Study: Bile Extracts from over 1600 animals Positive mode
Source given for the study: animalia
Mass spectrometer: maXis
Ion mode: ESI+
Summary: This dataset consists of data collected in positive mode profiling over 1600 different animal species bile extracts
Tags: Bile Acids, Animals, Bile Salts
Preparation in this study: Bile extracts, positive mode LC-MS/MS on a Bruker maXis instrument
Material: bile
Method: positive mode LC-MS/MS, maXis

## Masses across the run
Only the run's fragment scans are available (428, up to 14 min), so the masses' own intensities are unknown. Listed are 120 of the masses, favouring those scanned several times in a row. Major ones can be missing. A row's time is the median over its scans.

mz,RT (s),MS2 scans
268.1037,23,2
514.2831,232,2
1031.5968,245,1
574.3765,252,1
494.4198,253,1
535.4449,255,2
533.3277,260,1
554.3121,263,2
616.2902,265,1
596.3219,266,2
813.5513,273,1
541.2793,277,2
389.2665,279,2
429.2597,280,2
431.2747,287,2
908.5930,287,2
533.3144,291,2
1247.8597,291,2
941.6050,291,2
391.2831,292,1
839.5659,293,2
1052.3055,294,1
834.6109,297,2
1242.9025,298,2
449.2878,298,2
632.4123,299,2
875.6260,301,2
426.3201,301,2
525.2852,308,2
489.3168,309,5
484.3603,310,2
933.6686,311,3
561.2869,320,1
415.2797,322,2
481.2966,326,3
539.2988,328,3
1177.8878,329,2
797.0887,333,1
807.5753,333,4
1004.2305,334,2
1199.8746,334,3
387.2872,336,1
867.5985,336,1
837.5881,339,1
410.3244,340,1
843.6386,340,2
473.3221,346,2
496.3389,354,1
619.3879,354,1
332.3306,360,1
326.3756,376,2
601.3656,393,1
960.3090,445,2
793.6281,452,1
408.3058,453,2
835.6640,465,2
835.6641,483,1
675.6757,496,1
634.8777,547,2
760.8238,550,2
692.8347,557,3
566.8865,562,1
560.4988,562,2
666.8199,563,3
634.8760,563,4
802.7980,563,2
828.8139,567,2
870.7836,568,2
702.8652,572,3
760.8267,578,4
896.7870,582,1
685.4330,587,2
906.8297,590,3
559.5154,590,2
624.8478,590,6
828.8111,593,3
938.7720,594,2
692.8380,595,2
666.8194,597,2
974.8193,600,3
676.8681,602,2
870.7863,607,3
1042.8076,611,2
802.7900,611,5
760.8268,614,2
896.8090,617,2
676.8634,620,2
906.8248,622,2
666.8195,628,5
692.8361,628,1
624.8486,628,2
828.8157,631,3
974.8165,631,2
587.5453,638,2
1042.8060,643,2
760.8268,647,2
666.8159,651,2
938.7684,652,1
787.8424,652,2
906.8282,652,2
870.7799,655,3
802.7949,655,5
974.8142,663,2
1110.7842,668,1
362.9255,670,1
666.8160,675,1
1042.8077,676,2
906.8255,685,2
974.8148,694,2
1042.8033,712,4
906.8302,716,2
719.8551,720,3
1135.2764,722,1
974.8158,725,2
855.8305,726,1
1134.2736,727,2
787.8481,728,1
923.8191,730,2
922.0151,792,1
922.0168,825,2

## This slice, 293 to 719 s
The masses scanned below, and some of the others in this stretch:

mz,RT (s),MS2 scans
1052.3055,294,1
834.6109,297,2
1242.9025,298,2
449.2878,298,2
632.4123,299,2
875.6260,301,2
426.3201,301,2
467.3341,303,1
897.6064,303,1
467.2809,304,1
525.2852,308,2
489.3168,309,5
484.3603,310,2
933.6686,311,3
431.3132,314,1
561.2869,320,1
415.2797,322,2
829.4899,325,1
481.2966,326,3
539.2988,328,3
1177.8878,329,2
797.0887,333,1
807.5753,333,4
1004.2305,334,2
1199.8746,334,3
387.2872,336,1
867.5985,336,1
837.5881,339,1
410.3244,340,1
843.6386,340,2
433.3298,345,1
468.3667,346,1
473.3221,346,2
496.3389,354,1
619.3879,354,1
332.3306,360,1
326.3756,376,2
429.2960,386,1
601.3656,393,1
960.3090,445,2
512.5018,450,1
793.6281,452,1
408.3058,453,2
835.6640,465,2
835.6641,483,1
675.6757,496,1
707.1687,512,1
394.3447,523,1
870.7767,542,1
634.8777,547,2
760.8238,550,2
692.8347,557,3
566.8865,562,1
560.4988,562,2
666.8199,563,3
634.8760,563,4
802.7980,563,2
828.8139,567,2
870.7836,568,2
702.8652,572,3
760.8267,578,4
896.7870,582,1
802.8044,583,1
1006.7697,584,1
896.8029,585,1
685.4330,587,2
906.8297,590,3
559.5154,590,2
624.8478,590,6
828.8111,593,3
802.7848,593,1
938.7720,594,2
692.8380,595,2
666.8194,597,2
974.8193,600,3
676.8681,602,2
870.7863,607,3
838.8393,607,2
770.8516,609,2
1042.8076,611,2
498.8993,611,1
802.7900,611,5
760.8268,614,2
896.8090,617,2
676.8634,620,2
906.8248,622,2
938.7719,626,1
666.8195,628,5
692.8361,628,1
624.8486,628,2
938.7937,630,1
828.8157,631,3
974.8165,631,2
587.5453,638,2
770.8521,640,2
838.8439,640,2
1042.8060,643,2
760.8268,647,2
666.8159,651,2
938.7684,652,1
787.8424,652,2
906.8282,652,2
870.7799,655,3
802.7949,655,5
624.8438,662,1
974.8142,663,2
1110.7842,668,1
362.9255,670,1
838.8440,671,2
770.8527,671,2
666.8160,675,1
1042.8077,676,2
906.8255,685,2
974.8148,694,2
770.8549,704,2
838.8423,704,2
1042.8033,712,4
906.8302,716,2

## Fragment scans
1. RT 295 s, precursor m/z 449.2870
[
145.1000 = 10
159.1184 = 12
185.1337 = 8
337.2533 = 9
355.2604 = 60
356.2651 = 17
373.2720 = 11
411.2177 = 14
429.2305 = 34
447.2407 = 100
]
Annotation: Tentative composition C24H42NaO6+. This ion alone may not settle the call. Much of the strong signal is not assigned to this ion.

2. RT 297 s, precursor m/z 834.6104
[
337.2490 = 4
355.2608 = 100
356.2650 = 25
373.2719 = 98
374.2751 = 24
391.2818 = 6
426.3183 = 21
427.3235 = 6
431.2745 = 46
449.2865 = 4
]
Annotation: Composition C48H84NO10+; not identified further. Confidence 0.97. Class: Steroids and steroid derivatives.
Assigned peaks:
449.2865 = C33H37O+
431.2745 = C33H35+
426.3183 = C31H40N+
373.2719 = C24H37O3+

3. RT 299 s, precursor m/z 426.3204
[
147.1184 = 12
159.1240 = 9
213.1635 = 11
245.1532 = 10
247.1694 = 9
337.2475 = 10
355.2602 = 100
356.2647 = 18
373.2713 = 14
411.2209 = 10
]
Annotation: Composition C24H44NO5+; not identified further. This scan alone may not settle the call.

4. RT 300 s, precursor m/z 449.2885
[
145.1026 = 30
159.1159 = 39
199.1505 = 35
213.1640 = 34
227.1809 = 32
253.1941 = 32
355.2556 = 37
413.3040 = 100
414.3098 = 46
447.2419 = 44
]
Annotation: Tentative composition C24H42NaO6+. This ion alone may not settle the call. Much of the strong signal is not assigned to this ion.

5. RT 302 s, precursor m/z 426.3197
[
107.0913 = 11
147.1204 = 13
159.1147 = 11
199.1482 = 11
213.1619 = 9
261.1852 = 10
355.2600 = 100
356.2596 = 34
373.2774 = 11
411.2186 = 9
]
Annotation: Composition C24H44NO5+; not identified further.

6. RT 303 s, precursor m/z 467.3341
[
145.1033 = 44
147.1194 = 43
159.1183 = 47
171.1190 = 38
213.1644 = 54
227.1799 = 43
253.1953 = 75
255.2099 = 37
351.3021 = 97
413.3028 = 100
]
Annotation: Composition C27H47O6+; not identified further. This scan alone may not settle the call.

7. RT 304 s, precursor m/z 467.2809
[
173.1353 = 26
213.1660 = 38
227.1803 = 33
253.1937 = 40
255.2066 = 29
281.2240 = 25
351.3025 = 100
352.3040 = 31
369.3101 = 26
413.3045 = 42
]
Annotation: C26H43O5S+; most likely C26H46O7S as [M+H-2H2O]+. No structure assigned. Confidence 0.81.
Assigned peaks:
253.1937 = C19H25+
227.1803 = C17H23+
173.1353 = C10H21S+

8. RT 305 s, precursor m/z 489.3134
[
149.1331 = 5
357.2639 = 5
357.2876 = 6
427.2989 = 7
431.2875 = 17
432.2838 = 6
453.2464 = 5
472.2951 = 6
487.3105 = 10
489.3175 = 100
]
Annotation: Tentative composition C27H46NaO6+. This scan alone may not settle the call.

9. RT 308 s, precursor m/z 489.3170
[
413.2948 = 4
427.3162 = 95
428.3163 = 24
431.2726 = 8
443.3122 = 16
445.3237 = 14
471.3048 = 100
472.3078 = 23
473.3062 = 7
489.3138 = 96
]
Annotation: Losses from the precursor: CH2O2 to 443.3122. Ranked ion formulas (unconfirmed): C24H45N2O8+, score 0.43; C28H45N2O3S+, score 0.09.

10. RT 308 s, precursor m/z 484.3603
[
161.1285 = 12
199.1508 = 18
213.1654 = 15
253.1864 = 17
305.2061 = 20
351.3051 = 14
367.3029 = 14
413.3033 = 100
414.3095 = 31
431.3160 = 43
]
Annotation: C27H50NO6+; most likely C27H46O6 as [M+NH4]+. No structure assigned. Confidence 0.76. Class: Steroids and steroid derivatives.
Chance of each structure for C27H46O6 [M+NH4]+:
CC(CCCC(CO)C(=O)O)C1CCC2C3C(O)CC4CC(O)CCC4(C)C3CC(O)C12C 0.21
CC(CCC(O)C(C)C(=O)O)C1CCC2C3C(O)CC4CC(O)CCC4(C)C3CC(O)C12C 0.10
CC(CC(O)CC(C)C1CCC2C3C(O)CC4CC(O)CCC4(C)C3CC(O)C12C)C(=O)O 0.06
CCC1C(O)C2C(CC(O)C3(C)C(C(C)CC(CO)C(=O)O)CCC23)C2(C)CCC(O)CC12 0.04
something else 0.59
Assigned peaks:
431.3160 = C27H43O4+ (loss of 2 H2O + NH3)
413.3033 = C27H41O3+
367.3029 = C26H39O+
351.3051 = C26H39+
213.1654 = C16H21+

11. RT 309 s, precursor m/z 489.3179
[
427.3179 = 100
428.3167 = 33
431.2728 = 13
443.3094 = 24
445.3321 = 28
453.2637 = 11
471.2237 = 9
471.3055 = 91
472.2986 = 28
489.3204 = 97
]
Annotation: Appears at about the same time as scan 10, and the two masses fit one molecule, C27H46O6, as [M+NH4]+ there and [M+Na]+ here. That would make the ion C27H46NaO6+.
Chance of each structure for C27H46O6 [M+Na]+:
CC(CCC(O)C(C)C(=O)O)C1CCC2C3C(O)CC4CC(O)CCC4(C)C3CC(O)C12C 0.07
CC(CCCC(C)(O)C(=O)O)C1CCC2C3C(O)CC4CC(O)CCC4(C)C3CC(O)C12C 0.05
something else 0.88
Assigned peaks:
489.3204 = C27H46NaO6+ precursor
471.3055 = C27H44NaO5+ (loss of H2O)
445.3321 = C26H46NaO4+ (loss of CO2)
427.3179 = C26H44NaO3+ (loss of CH2O3)

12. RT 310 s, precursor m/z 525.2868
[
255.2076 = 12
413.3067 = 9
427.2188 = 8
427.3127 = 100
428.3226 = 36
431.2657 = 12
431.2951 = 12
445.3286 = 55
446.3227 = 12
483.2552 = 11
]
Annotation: Tentative composition C26H46NaO7S+.

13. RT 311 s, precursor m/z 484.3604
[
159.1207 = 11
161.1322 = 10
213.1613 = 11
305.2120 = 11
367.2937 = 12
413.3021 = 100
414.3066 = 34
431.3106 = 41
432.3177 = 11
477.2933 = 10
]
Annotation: Tentative composition C27H50NO6+. This scan alone may not settle the call. Much of the strong signal is not assigned to this ion.

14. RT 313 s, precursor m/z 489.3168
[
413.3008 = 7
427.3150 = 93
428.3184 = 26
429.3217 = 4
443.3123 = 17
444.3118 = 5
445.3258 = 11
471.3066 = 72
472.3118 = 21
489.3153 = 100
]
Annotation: Elutes with scan 10, and together they fit one molecule, C27H46O6, as [M+NH4]+ there and [M+Na]+ here. So this ion is probably C27H46NaO6+.

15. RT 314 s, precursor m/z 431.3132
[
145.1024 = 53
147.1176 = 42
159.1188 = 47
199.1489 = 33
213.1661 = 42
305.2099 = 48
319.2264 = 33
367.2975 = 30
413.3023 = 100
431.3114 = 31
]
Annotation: Elutes with scan 10, and together they fit one molecule, C27H46O6, as [M+NH4]+ there and [M+H-2H2O]+ here. So this ion is probably C27H43O4+.
Assigned peaks:
367.2975 = C26H39O+ (loss of CH2O2 + H2O)
319.2264 = C20H31O3+
305.2099 = C19H29O3+
213.1661 = C16H21+
199.1489 = C15H19+
147.1176 = C11H15+
145.1024 = C11H13+

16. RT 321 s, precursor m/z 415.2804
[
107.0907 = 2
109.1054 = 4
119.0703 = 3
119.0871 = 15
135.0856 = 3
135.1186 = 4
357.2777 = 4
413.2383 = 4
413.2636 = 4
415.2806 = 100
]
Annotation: Tentative composition C24H40NaO4+. Confidence 0.84.
Chance of each structure for C24H40O4 [M+Na]+:
Deoxycholic acid, CC(CCC(=O)O)C1CCC2C3CCC4CC(O)CCC4(C)C3CC(O)C12C 0.11
ChenoDeoxyCholic acid, CC(CCC(=O)O)C1CCC2C3C(O)CC4CC(O)CCC4(C)C3CCC12C 0.05
Hyodeoxycholic acid, CC(CCC(=O)O)C1CCC2C3CC(O)C4CC(O)CCC4(C)C3CCC12C 0.04
1beta,3alpha-Dihydroxy-5beta-cholan-24-oic Acid, CC(CCC(=O)O)C1CCC2C3CCC4CC(O)CC(O)C4(C)C3CCC12C 0.04
something else 0.76
Assigned peaks:
415.2806 = C24H40NaO4+ precursor
135.1186 = C10H15+
119.0871 = C9H11+
119.0703 = C5H11O3+

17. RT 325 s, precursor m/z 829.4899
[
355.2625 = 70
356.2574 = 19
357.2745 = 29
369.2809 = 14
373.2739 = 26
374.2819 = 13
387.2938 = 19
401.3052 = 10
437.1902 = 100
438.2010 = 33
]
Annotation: No confident match or formula.

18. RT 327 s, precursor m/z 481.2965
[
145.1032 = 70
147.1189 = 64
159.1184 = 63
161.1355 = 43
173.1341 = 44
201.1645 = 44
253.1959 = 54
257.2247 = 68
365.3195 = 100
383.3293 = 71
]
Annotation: C27H45O5S+; most likely C27H48O7S as [M+H-2H2O]+. No structure assigned. Confidence 0.82. Class: Steroids and steroid derivatives.
Assigned peaks:
383.3293 = C27H43O+ (loss of H2O4S)
253.1959 = C19H25+
201.1645 = C15H21+
173.1341 = C13H17+
161.1355 = C9H21S+
159.1184 = C12H15+

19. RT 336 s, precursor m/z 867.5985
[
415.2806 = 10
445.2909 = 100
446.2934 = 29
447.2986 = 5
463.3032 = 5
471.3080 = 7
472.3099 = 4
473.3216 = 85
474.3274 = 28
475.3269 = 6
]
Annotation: Tentative composition C50H84NaO10+. This scan alone may not settle the call. Confidence 0.89.
Assigned peaks:
415.2806 = C24H40NaO4+

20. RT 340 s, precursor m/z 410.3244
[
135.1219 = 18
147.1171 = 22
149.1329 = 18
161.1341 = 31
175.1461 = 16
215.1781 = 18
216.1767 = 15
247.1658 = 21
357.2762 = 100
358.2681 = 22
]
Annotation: Composition C24H44NO4+; not identified further.

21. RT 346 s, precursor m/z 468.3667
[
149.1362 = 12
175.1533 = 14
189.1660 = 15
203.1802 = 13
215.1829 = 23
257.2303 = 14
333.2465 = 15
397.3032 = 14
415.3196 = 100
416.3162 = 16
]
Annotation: Composition C27H50NO5+; not identified further. Confidence 0.92. Class: Steroids and steroid derivatives.
Assigned peaks:
416.3162 = C26H42NO3+
415.3196 = C27H43O3+ (loss of 2 H2O + NH3)
203.1802 = C15H23+
189.1660 = C14H21+

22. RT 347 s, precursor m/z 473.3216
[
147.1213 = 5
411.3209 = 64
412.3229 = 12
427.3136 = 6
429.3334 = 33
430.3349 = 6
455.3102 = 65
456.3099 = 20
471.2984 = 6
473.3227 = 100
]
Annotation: Tentative composition C27H46NaO5+. This scan alone may not settle the call.

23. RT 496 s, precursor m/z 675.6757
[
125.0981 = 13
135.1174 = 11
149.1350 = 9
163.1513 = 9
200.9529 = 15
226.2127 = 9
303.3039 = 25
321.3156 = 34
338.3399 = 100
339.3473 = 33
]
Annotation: Composition C44H87N2O2+; not identified further. Confidence 0.99. Class: Fatty Acyls.
Assigned peaks:
338.3399 = C22H44NO+
321.3156 = C22H41O+
135.1174 = C10H15+

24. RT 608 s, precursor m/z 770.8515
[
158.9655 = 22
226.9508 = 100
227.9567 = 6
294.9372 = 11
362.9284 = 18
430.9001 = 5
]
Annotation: Reads as salt cluster ion. Confidence 0.90.

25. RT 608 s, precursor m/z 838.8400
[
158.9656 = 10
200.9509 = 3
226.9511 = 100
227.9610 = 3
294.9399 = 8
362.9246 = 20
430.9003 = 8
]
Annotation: Reads as salt cluster ion. Confidence 0.89.

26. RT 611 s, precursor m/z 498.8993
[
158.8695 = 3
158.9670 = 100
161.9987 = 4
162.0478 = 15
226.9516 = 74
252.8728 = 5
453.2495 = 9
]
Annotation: Reads as salt cluster ion. Confidence 0.80.

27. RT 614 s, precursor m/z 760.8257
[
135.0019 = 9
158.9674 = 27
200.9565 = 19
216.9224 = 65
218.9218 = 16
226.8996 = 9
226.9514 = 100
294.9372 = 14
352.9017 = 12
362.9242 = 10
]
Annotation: Probably not a sample metabolite as such: salt cluster ion, C10H10O20ClNa12+. Confidence 0.61.

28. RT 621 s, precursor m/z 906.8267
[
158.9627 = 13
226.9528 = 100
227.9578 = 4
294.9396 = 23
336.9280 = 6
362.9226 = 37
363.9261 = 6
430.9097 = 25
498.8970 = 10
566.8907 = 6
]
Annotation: Reads as salt cluster ion. Confidence 0.90.

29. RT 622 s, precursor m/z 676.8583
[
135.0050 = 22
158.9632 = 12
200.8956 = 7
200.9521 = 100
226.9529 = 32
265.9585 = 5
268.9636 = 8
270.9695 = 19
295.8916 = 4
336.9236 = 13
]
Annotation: Reads as inorganic or metal-containing ion. Confidence 0.80.

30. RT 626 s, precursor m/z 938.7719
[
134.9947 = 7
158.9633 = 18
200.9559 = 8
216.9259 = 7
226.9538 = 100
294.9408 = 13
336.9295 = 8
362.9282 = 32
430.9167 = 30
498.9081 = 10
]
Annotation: Tentative composition C57H105NNaO7+. This ion alone may not settle the call. Much of the strong signal is not assigned to this ion.

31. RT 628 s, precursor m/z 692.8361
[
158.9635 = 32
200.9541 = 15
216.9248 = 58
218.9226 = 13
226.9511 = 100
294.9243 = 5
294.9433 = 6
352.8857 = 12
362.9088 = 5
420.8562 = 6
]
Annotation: Reads as inorganic or metal-containing ion. Confidence 0.80.

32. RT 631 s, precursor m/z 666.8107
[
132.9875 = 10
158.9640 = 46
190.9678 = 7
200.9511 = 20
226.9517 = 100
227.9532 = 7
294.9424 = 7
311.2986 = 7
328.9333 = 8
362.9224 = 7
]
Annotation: Reads as inorganic or metal-containing ion. Confidence 0.80.

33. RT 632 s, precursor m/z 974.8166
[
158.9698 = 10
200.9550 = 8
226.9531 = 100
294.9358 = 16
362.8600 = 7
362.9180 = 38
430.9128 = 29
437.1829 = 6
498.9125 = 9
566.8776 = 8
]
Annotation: Tentative composition C63H108NO6+. This scan alone may not settle the call. Much of the strong signal is not assigned to this ion.

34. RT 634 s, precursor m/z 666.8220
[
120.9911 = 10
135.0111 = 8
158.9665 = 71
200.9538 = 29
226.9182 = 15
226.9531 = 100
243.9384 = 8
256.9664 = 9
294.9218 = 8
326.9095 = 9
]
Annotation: Reads as inorganic or metal-containing ion. This scan alone may not settle the call. Confidence 0.78.

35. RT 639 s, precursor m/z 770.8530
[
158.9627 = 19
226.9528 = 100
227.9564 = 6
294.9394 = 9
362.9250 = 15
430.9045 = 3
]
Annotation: Reads as salt cluster ion. This scan alone may not settle the call. Confidence 0.85.

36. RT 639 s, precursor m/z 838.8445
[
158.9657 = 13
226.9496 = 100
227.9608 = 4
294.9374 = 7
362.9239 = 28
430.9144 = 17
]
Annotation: Reads as salt cluster ion. Confidence 0.89.

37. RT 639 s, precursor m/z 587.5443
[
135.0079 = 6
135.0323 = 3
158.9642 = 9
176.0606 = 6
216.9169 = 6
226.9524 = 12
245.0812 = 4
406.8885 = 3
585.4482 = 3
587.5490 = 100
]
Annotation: Reads as inorganic or metal-containing ion. This scan alone may not settle the call. Confidence 0.78.

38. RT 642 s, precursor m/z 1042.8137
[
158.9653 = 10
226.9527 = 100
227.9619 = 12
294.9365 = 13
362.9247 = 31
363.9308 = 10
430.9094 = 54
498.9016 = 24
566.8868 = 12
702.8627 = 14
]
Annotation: Probably not a sample metabolite as such: salt cluster ion, C15H11O26F6Na14+. Confidence 0.94.

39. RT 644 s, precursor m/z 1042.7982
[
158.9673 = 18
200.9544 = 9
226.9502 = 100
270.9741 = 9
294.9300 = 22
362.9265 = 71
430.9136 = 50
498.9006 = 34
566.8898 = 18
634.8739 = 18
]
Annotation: Reads as salt cluster ion. Confidence 0.95.

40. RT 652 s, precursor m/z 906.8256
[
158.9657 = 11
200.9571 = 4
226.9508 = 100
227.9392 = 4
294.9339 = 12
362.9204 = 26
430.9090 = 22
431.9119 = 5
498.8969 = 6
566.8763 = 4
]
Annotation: Reads as salt cluster ion. This scan alone may not settle the call. Confidence 0.88.

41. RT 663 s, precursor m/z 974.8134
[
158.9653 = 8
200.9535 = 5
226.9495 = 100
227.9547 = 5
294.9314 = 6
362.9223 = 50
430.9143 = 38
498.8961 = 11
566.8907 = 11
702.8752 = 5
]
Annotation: Reads as salt cluster ion. Confidence 0.65.

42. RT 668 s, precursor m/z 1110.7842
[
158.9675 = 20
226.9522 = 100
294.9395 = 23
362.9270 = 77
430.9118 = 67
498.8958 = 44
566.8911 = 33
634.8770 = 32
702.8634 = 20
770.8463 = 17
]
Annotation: Reads as salt cluster ion. Confidence 0.90.

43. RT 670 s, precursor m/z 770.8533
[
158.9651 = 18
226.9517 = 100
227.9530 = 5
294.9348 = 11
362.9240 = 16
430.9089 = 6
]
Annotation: Reads as salt cluster ion. Confidence 0.90.

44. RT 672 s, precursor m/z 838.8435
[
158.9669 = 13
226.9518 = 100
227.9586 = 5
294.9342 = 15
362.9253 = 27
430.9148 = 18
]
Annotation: Reads as salt cluster ion. Confidence 0.89.

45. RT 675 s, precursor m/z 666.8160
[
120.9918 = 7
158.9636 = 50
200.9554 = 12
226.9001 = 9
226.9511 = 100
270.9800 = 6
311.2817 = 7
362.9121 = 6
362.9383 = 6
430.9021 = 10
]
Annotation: Reads as inorganic or metal-containing ion. Confidence 0.80.

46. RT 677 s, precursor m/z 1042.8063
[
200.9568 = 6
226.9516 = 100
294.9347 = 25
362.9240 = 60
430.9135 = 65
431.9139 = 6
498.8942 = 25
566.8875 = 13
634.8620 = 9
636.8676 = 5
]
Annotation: Reads as salt cluster ion. Confidence 0.95.

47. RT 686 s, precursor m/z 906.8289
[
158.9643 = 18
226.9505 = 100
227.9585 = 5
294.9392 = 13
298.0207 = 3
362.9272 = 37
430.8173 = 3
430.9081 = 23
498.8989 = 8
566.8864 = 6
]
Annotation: Reads as salt cluster ion. Confidence 0.90.

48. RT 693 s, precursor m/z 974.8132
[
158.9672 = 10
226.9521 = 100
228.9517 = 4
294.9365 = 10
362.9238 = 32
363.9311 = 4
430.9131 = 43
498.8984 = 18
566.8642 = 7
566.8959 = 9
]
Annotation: Tentative composition C63H108NO6+. This scan alone may not settle the call. Much of the strong signal is not assigned to this ion.

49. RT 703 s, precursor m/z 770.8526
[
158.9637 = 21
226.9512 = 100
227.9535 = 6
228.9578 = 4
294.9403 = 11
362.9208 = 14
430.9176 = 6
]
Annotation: Reads as salt cluster ion. Confidence 0.90.

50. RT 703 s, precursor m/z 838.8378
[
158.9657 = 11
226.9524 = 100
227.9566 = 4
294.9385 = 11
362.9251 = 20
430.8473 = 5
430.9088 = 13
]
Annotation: Reads as salt cluster ion. Confidence 0.89.

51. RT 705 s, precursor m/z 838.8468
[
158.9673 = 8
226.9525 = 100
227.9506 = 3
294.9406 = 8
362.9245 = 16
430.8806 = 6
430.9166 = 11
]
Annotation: Probably not a sample metabolite as such: salt cluster ion, C12H8O20F6Na11+. Confidence 0.89.

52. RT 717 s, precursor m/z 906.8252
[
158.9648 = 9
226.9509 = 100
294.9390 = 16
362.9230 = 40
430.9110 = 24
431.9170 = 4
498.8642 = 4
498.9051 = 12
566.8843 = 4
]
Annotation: Reads as salt cluster ion. Confidence 0.90.

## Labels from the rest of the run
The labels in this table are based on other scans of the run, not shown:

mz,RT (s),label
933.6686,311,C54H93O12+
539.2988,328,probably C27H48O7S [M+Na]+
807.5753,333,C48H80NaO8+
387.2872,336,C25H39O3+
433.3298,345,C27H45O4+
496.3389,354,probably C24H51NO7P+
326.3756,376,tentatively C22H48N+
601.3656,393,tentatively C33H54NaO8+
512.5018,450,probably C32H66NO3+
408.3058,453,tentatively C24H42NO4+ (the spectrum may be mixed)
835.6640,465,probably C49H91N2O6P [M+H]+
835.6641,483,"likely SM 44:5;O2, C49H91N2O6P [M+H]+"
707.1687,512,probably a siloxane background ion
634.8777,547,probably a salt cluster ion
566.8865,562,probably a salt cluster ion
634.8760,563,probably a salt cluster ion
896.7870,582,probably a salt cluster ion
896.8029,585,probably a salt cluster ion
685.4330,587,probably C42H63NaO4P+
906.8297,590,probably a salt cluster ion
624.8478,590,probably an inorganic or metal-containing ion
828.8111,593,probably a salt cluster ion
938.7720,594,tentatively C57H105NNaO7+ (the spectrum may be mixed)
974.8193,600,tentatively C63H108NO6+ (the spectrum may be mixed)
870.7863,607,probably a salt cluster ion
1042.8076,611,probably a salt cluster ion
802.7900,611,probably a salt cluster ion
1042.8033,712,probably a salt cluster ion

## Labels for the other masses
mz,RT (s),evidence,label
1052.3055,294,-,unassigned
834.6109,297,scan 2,C48H84NO10+
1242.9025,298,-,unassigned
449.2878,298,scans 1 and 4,tentatively C24H42NaO6+ (the spectrum may be mixed)
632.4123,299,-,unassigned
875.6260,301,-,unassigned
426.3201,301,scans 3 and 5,probably C24H44NO5+
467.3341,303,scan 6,probably C27H47O6+
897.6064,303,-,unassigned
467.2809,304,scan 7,probably C26H46O7S [M+H-2H2O]+
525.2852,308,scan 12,tentatively C26H46NaO7S+
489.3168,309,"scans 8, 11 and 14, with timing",probably [M+Na]+ of the molecule that gives 484.3603 (C27H46O6)
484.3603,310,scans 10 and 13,probably C27H46O6 [M+NH4]+
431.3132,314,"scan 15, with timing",probably [M+H-2H2O]+ of the molecule that gives 484.3603 (C27H46O6)
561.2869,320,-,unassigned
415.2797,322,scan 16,tentatively C24H40NaO4+
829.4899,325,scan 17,unassigned
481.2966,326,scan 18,probably C27H48O7S [M+H-2H2O]+
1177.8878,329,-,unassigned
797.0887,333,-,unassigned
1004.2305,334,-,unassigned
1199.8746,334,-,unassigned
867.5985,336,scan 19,tentatively C50H84NaO10+
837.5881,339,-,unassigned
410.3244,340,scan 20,probably C24H44NO4+
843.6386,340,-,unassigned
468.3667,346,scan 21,C27H50NO5+
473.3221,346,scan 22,tentatively C27H46NaO5+
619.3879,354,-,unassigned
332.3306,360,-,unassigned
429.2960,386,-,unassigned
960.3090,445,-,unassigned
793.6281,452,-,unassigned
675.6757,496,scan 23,C44H87N2O2+
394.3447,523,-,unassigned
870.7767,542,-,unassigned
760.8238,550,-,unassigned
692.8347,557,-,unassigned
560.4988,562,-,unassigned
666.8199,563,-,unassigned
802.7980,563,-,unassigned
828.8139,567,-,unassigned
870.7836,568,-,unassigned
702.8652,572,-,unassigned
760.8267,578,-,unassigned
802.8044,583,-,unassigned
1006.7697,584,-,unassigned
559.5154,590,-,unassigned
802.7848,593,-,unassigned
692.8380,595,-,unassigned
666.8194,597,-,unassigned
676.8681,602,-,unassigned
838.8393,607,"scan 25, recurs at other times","probably a salt cluster ion (perhaps background, or a peak's tail)"
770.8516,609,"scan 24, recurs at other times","probably a salt cluster ion (perhaps background, or a peak's tail)"
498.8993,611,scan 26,probably a salt cluster ion
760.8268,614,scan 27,probably a salt cluster ion
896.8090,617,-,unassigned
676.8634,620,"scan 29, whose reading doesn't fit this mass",unassigned
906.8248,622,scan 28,probably a salt cluster ion
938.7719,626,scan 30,tentatively C57H105NNaO7+ (the spectrum may be mixed)
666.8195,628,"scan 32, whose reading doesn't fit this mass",unassigned
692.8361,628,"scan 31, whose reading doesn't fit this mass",unassigned
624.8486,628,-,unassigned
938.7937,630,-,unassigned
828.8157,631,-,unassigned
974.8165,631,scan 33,tentatively C63H108NO6+ (the spectrum may be mixed)
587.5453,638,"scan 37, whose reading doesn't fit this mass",unassigned
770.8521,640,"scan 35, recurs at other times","probably a salt cluster ion (perhaps background, or a peak's tail)"
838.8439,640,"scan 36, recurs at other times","probably a salt cluster ion (perhaps background, or a peak's tail)"
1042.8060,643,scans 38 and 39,probably a salt cluster ion
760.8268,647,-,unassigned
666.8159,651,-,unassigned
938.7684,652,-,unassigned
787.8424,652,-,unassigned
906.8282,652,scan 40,probably a salt cluster ion
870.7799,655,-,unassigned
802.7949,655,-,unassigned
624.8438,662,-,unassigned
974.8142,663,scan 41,probably a salt cluster ion
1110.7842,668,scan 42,probably a salt cluster ion
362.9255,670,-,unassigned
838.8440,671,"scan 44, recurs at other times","probably a salt cluster ion (perhaps background, or a peak's tail)"
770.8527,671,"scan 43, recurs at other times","probably a salt cluster ion (perhaps background, or a peak's tail)"
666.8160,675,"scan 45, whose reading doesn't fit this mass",unassigned
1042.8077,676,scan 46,probably a salt cluster ion
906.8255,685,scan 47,probably a salt cluster ion
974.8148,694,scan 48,tentatively C63H108NO6+ (the spectrum may be mixed)
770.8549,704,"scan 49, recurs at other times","probably a salt cluster ion (perhaps background, or a peak's tail)"
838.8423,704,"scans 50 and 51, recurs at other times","probably a salt cluster ion (perhaps background, or a peak's tail)"
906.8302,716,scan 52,probably a salt cluster ion

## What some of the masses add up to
- At 310 s, 3 masses probably come from one molecule, C27H46O6: 484.3603 [M+NH4]+, 489.3168 [M+Na]+ and 431.3132 [M+H-2H2O]+.